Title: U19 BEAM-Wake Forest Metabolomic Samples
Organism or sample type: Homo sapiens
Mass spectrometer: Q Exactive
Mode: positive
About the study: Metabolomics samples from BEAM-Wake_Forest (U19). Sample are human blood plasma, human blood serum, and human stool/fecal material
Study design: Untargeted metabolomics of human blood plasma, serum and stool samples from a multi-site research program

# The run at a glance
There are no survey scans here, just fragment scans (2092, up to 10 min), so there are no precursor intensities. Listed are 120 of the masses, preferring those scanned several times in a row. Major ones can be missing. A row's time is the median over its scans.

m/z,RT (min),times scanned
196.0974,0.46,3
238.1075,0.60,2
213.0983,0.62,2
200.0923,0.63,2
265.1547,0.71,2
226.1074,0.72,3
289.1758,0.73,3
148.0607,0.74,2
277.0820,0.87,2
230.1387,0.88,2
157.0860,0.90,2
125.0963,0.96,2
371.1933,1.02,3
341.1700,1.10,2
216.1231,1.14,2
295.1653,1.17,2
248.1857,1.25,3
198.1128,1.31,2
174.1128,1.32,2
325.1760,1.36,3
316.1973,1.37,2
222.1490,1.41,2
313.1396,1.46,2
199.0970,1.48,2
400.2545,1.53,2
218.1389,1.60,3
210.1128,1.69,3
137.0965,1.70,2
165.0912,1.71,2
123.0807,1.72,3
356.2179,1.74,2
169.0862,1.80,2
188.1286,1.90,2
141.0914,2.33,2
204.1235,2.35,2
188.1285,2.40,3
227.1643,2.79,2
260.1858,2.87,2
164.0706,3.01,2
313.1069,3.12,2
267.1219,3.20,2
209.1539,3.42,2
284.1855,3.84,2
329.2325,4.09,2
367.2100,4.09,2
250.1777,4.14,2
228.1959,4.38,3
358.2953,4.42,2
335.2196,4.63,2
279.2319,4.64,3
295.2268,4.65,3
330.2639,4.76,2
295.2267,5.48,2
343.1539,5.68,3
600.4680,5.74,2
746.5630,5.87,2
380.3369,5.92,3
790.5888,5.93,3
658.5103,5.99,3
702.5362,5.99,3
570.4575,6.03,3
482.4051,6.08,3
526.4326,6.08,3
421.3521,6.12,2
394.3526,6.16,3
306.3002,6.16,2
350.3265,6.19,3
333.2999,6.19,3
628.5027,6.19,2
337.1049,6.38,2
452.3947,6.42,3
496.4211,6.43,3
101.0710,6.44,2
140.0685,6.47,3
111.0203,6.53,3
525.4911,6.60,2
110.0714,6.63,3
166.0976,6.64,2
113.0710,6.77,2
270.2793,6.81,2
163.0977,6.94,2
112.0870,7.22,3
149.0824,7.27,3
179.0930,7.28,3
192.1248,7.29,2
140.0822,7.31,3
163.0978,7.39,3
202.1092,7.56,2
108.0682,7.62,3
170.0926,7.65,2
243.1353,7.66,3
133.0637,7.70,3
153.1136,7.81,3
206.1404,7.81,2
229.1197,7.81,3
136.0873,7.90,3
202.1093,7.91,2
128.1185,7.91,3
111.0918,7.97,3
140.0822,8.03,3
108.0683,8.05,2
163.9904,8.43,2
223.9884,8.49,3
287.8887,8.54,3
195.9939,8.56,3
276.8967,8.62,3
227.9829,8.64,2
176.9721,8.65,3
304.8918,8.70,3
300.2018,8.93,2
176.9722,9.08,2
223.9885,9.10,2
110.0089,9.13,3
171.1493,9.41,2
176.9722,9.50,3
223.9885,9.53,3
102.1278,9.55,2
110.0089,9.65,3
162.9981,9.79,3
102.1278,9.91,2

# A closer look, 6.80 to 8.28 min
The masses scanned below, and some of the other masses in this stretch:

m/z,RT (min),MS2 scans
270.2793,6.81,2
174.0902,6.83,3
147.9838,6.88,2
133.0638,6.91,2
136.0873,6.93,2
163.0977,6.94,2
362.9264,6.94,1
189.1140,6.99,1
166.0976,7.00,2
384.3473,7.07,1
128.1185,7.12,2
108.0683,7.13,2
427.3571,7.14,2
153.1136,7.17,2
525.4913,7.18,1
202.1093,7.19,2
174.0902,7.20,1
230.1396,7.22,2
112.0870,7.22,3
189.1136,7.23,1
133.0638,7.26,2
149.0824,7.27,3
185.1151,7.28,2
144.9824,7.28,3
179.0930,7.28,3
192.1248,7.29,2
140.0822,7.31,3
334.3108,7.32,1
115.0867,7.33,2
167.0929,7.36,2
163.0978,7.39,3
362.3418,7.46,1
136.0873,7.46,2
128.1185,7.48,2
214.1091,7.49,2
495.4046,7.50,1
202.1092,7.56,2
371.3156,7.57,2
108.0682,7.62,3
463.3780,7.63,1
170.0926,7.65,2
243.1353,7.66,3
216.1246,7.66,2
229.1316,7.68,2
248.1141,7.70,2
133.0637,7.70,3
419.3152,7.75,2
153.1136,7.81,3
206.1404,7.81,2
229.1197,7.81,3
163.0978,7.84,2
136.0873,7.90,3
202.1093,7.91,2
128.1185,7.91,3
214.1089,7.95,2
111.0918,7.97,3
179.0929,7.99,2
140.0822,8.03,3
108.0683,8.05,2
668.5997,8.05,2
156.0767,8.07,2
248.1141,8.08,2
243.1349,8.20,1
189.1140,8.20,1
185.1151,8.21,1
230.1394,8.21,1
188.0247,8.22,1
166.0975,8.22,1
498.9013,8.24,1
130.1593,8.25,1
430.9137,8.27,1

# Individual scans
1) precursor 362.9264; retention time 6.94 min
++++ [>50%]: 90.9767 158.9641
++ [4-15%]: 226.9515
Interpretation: Likely salt cluster ion. Estimated probability 0.94.

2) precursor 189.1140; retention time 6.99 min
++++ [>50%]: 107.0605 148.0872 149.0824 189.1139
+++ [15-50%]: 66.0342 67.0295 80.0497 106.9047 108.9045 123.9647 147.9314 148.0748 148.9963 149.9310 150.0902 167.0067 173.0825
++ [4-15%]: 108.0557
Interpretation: Ion formula probably C10H13N4+. Estimated probability 0.69.
Peak assignments: m/z 66.0342 C4H4N+ | m/z 67.0295 C3H3N2+ | m/z 80.0497 C5H6N+ | m/z 107.0605 C6H7N2+ (C4H6N2 lost) | m/z 108.0557 C5H6N3+ (C5H7N lost) | m/z 148.0748 C7H8N4+• | m/z 148.0872 C8H10N3+ (C2H3N lost) | m/z 149.0824 C7H9N4+ (C3H4 lost) | m/z 150.0902 C7H10N4+• | m/z 173.0825 C9H9N4+ (CH4 lost) | m/z 189.1139 C10H13N4+ precursor

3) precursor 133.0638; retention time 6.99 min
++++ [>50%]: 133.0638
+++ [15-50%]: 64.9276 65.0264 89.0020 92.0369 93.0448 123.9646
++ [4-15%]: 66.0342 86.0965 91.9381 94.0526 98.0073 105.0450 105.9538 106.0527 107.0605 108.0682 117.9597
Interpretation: Mass differences fit HCN to 106.0527. Fragments with one fitting formula: 105.0450 C6H5N2+, 93.0448 C5H5N2+, 86.0965 C5H12N+, 66.0342 C4H4N+. Often a marker: 86.0965 (leucine or isoleucine immonium); isomers are possible.

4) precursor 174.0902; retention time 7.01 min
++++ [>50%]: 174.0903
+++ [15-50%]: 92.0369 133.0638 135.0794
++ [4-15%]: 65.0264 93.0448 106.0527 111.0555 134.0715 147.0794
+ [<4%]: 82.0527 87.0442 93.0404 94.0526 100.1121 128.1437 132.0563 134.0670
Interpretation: Mass differences fit HCN to 147.0794. Fragments with one fitting formula: 134.0715 C7H8N3+, 100.1121 C6H14N+.

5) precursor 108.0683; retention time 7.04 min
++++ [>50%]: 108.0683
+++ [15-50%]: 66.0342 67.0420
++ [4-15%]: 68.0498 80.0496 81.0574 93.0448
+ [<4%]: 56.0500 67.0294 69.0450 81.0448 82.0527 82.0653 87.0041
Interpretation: Mass differences fit HCN to 81.0574. Fragments with one fitting formula: 93.0448 C5H5N2+, 81.0448 C4H5N2+, 80.0496 C5H6N+, 69.0450 C3H5N2+, 68.0498 C4H6N+, 67.0294 C3H3N2+, 66.0342 C4H4N+.

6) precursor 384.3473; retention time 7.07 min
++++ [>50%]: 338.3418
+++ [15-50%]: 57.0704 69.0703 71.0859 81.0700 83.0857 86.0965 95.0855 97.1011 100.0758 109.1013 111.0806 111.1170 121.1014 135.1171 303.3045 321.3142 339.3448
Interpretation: C23H46NO3+; most likely C23H45NO3 as [M+H]+. No structure assigned. Estimated probability 0.97.
Peak assignments: m/z 57.0704 C4H9+ | m/z 69.0703 C5H9+ | m/z 71.0859 C5H11+ | m/z 81.0700 C6H9+ | m/z 83.0857 C6H11+ | m/z 86.0965 C5H12N+ | m/z 95.0855 C7H11+ | m/z 97.1011 C7H13+ | m/z 100.0758 C5H10NO+ | m/z 109.1013 C8H13+ | m/z 111.0806 C7H11O+ | m/z 111.1170 C8H15+ | m/z 121.1014 C9H13+ | m/z 135.1171 C10H15+ | m/z 303.3045 C22H39+ | m/z 338.3418 C22H44NO+ (CH2O2 lost)

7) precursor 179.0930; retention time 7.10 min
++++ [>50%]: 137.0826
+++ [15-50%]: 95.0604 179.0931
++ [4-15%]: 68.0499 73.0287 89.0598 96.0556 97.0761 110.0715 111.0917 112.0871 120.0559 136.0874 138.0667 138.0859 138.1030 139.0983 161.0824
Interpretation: C8H11N4O+; most likely C8H10N4O as [M+H]+. No structure assigned. Estimated probability 0.83.
Peak assignments: m/z 68.0499 C4H6N+ | m/z 95.0604 C5H7N2+ (C3H4N2O lost) | m/z 96.0556 C4H6N3+ (C4H5NO lost) | m/z 97.0761 C5H9N2+ (C3H2N2O lost) | m/z 110.0715 C5H8N3+ (C3H3NO lost) | m/z 111.0917 C6H11N2+ (C2N2O lost) | m/z 112.0871 C5H10N3+ (C3HNO lost) | m/z 120.0559 C6H6N3+ (C2H5NO lost) | m/z 136.0874 C7H10N3+ (HNCO lost) | m/z 137.0826 C6H9N4+ (C2H2O lost) | m/z 138.0667 C6H8N3O+ (C2H3N lost) | m/z 161.0824 C8H9N4+ (H2O lost) | m/z 179.0931 C8H11N4O+ precursor

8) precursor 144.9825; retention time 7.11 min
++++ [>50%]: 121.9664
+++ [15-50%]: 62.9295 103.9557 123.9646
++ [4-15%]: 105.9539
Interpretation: Likely inorganic or metal-containing ion. Estimated probability 0.80.

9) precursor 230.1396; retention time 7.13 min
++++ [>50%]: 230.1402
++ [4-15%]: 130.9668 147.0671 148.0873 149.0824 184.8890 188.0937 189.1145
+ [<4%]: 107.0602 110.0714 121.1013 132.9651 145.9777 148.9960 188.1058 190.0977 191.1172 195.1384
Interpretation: Ion formula probably C12H16N5+. This scan alone may not settle the call. Estimated probability 0.78.
Peak assignments: m/z 107.0602 C6H7N2+ | m/z 110.0714 C5H8N3+ | m/z 121.1013 C9H13+ | m/z 147.0671 C7H7N4+ (C5H9N lost) | m/z 148.0873 C8H10N3+ (C4H6N2 lost) | m/z 149.0824 C7H9N4+ (C5H7N lost) | m/z 188.0937 C9H10N5+ (C3H6 lost) | m/z 188.1058 C10H12N4+• | m/z 189.1145 C10H13N4+ (C2H3N lost) | m/z 191.1172 C9H13N5+• | m/z 230.1402 C12H16N5+ precursor

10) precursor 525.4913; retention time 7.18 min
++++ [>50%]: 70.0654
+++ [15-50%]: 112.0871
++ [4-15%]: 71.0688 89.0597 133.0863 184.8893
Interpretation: Fragments with one fitting formula: 133.0863 C6H13O3+, 112.0871 C5H10N3+, 89.0597 C4H9O2+, 70.0654 C4H8N+. Often a marker: 70.0654 (proline immonium); isomers are possible.

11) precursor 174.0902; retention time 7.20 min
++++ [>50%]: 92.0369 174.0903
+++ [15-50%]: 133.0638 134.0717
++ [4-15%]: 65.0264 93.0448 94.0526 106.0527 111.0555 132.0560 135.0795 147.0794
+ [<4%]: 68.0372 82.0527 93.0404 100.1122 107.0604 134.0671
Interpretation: Mass differences fit HCN to 147.0794. Fragments with one fitting formula: 134.0717 C7H8N3+, 132.0560 C7H6N3+.

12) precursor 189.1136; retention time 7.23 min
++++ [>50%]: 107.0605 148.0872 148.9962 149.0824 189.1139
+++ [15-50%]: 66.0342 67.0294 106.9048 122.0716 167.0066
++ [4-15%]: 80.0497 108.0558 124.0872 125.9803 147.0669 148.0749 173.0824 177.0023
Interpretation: The ion is C10H13N4+. This scan alone may not settle the call. Estimated probability 0.95.
Peak assignments: m/z 66.0342 C4H4N+ | m/z 67.0294 C3H3N2+ | m/z 80.0497 C5H6N+ | m/z 107.0605 C6H7N2+ (C4H6N2 lost) | m/z 108.0558 C5H6N3+ (C5H7N lost) | m/z 122.0716 C6H8N3+ (C4H5N lost) | m/z 124.0872 C6H10N3+ (C4H3N lost) | m/z 147.0669 C7H7N4+ (C3H6 lost) | m/z 148.0749 C7H8N4+• | m/z 148.0872 C8H10N3+ (C2H3N lost) | m/z 149.0824 C7H9N4+ (C3H4 lost) | m/z 173.0824 C9H9N4+ (CH4 lost) | m/z 189.1139 C10H13N4+ precursor

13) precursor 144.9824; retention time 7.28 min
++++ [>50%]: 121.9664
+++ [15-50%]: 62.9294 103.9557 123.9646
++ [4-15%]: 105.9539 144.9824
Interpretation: Likely inorganic or metal-containing ion. Estimated probability 0.80.

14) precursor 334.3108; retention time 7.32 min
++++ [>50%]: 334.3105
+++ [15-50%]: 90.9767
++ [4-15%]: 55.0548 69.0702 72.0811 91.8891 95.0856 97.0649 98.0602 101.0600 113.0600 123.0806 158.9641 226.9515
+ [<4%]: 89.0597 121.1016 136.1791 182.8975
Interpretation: Ion formula probably C22H40NO+.

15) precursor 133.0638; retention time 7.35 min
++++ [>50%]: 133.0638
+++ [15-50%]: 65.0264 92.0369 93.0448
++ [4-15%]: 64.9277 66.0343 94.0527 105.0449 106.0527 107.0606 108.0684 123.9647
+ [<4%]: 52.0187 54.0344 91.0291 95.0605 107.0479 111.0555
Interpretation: Mass differences fit HCN to 106.0527. Fragments with one fitting formula: 105.0449 C6H5N2+, 93.0448 C5H5N2+, 91.0291 C5H3N2+, 66.0343 C4H4N+.

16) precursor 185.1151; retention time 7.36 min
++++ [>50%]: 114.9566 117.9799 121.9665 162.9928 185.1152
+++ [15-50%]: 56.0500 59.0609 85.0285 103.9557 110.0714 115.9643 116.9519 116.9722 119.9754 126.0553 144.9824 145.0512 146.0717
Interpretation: Fragments with one fitting formula: 126.0553 C6H8NO2+, 110.0714 C5H8N3+. Often a marker: 110.0714 (histidine immonium); isomers are possible.

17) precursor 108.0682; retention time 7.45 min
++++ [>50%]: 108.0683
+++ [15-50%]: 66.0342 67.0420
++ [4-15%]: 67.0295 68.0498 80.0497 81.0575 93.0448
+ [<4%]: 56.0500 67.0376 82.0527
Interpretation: Mass differences fit HCN to 81.0575. Fragments with one fitting formula: 93.0448 C5H5N2+, 80.0497 C5H6N+, 68.0498 C4H6N+, 67.0295 C3H3N2+, 66.0342 C4H4N+.

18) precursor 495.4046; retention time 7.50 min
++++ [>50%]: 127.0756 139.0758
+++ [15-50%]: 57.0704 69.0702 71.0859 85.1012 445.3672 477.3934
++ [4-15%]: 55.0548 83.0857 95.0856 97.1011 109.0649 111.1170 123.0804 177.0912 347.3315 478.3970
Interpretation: The ion is C30H55O5+. Estimated probability 0.99.
Peak assignments: m/z 55.0548 C4H7+ | m/z 57.0704 C4H9+ | m/z 69.0702 C5H9+ | m/z 71.0859 C5H11+ | m/z 83.0857 C6H11+ | m/z 85.1012 C6H13+ | m/z 95.0856 C7H11+ | m/z 97.1011 C7H13+ | m/z 109.0649 C7H9O+ | m/z 111.1170 C8H15+ | m/z 123.0804 C8H11O+ | m/z 127.0756 C7H11O2+ | m/z 139.0758 C8H11O2+ | m/z 177.0912 C11H13O2+ | m/z 347.3315 C24H43O+ | m/z 445.3672 C29H49O3+ | m/z 477.3934 C30H53O4+ (H2O lost)

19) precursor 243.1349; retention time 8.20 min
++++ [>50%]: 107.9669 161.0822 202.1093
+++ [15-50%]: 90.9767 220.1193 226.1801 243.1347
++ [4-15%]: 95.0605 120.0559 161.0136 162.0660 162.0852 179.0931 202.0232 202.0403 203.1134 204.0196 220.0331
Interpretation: The ion is C12H15N6+. Another ion of the same compound would help confirm this. Some main peaks are unassigned, so the spectrum may be mixed.

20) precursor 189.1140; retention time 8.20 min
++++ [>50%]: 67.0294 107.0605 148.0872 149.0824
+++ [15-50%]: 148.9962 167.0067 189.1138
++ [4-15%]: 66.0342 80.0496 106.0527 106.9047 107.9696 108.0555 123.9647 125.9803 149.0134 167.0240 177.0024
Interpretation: Ion formula probably C10H13N4+. Estimated probability 0.69.
Peak assignments: m/z 66.0342 C4H4N+ | m/z 67.0294 C3H3N2+ | m/z 80.0496 C5H6N+ | m/z 107.0605 C6H7N2+ (C4H6N2 lost) | m/z 108.0555 C5H6N3+ (C5H7N lost) | m/z 148.0872 C8H10N3+ (C2H3N lost) | m/z 149.0824 C7H9N4+ (C3H4 lost) | m/z 189.1138 C10H13N4+ precursor

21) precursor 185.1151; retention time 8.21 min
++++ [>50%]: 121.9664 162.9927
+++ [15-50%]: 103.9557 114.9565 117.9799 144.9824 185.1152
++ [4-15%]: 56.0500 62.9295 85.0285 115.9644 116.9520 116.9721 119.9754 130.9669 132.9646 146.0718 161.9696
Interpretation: Not annotated.

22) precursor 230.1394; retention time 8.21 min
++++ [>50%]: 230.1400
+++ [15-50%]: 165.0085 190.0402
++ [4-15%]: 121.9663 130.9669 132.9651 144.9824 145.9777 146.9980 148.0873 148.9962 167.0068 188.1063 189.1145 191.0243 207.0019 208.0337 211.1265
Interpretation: Ion formula probably C12H16N5+. This scan alone may not settle the call.

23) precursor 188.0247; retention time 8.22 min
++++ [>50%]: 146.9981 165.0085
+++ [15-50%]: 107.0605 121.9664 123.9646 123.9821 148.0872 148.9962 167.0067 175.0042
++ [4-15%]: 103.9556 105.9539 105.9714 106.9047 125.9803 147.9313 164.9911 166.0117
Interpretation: Reads as iron adduct ion (FeC5H12N2O2+). Estimated probability 0.65.

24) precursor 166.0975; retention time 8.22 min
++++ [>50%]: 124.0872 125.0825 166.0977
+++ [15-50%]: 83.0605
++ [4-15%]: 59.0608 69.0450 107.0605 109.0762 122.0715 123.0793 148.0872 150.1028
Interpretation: C8H12N3O+; most likely C8H11N3O as [M+H]+. No structure assigned. Estimated probability 0.88.
Peak assignments: m/z 59.0608 C2H7N2+ | m/z 69.0450 C3H5N2+ (C5H7NO lost) | m/z 83.0605 C4H7N2+ (C4H5NO lost) | m/z 107.0605 C6H7N2+ (C2H5NO lost) | m/z 109.0762 C6H9N2+ (C2H3NO lost) | m/z 122.0715 C6H8N3+ (C2H4O lost) | m/z 124.0872 C6H10N3+ (C2H2O lost) | m/z 148.0872 C8H10N3+ (H2O lost) | m/z 166.0977 C8H12N3O+ precursor
Possible structures for C8H11N3O [M+H]+ (probability): N-(2,5-dimethylpyrimidin-4-yl)acetamide, CC(=O)Nc1nc(C)ncc1C (in silico): 0.09 | CC(=O)Nc1cnc(C)nc1C (in silico): 0.04 | CC(=O)Nc1nc(C)cnc1C (in silico): 0.04 | other: 0.83

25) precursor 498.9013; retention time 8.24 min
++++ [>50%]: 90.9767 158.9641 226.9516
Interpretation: Likely salt cluster ion. Estimated probability 0.96.

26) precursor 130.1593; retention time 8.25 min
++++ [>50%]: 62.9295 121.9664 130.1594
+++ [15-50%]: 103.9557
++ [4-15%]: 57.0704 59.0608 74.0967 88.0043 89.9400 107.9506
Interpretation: Ion formula probably C8H20N+. Some main peaks are unassigned, so the spectrum may be mixed.

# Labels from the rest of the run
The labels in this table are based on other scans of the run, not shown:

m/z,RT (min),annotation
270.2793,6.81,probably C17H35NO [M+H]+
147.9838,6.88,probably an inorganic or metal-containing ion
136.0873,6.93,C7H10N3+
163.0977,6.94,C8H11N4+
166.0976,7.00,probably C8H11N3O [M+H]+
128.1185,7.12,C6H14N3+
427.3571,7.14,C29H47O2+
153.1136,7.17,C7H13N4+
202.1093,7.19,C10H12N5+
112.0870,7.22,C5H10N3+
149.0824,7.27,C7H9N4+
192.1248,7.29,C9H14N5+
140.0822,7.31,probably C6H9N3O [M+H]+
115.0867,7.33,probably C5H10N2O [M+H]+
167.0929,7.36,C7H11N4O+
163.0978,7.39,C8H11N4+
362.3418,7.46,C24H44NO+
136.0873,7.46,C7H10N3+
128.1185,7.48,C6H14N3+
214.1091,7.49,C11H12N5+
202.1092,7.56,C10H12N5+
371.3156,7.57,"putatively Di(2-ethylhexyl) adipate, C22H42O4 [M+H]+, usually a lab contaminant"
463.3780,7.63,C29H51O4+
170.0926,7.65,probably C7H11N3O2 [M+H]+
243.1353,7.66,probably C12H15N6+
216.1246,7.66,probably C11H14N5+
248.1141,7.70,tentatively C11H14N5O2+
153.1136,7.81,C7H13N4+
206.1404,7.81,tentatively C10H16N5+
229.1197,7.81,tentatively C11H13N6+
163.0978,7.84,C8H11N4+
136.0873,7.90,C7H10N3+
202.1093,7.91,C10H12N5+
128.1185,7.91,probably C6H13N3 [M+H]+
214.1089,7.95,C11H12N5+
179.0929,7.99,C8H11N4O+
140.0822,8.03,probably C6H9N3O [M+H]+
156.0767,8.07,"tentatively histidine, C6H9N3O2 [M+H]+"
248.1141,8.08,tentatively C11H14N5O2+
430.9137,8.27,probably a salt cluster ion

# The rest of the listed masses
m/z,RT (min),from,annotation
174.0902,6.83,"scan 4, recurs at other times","unlabelled (perhaps background, or a peak's tail)"
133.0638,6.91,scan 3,unlabelled
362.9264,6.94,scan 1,probably a salt cluster ion
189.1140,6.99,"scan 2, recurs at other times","tentatively C10H13N4+ (perhaps background, or a peak's tail)"
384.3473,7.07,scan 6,probably C23H45NO3 [M+H]+
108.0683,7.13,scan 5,unlabelled
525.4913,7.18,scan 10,unlabelled
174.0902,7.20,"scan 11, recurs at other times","unlabelled (perhaps background, or a peak's tail)"
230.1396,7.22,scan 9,tentatively C12H16N5+
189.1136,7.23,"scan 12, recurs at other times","probably C10H13N4+ (perhaps background, or a peak's tail)"
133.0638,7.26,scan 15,unlabelled
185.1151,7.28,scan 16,unlabelled
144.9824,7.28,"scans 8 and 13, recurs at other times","probably an inorganic or metal-containing ion (perhaps background, or a peak's tail)"
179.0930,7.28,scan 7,probably C8H10N4O [M+H]+
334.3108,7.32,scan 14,tentatively C22H40NO+
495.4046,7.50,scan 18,C30H55O5+
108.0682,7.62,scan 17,unlabelled
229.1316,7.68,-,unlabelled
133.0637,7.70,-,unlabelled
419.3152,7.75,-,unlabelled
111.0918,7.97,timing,probably [M+H-NH3]+ of the molecule that gives 128.1185 (C6H13N3)
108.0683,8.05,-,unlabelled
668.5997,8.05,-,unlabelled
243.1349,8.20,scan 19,probably C12H15N6+ (the spectrum may be mixed)
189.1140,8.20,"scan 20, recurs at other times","tentatively C10H13N4+ (perhaps background, or a peak's tail)"
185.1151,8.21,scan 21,unlabelled
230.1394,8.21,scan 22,tentatively C12H16N5+
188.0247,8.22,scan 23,probably an iron adduct ion
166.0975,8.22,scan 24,probably C8H11N3O [M+H]+
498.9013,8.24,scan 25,probably a salt cluster ion
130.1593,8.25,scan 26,tentatively C8H20N+ (the spectrum may be mixed)

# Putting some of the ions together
- At 7.91 min, 2 masses probably come from one molecule, C6H13N3: 128.1185 [M+H]+ and 111.0918 [M+H-NH3]+.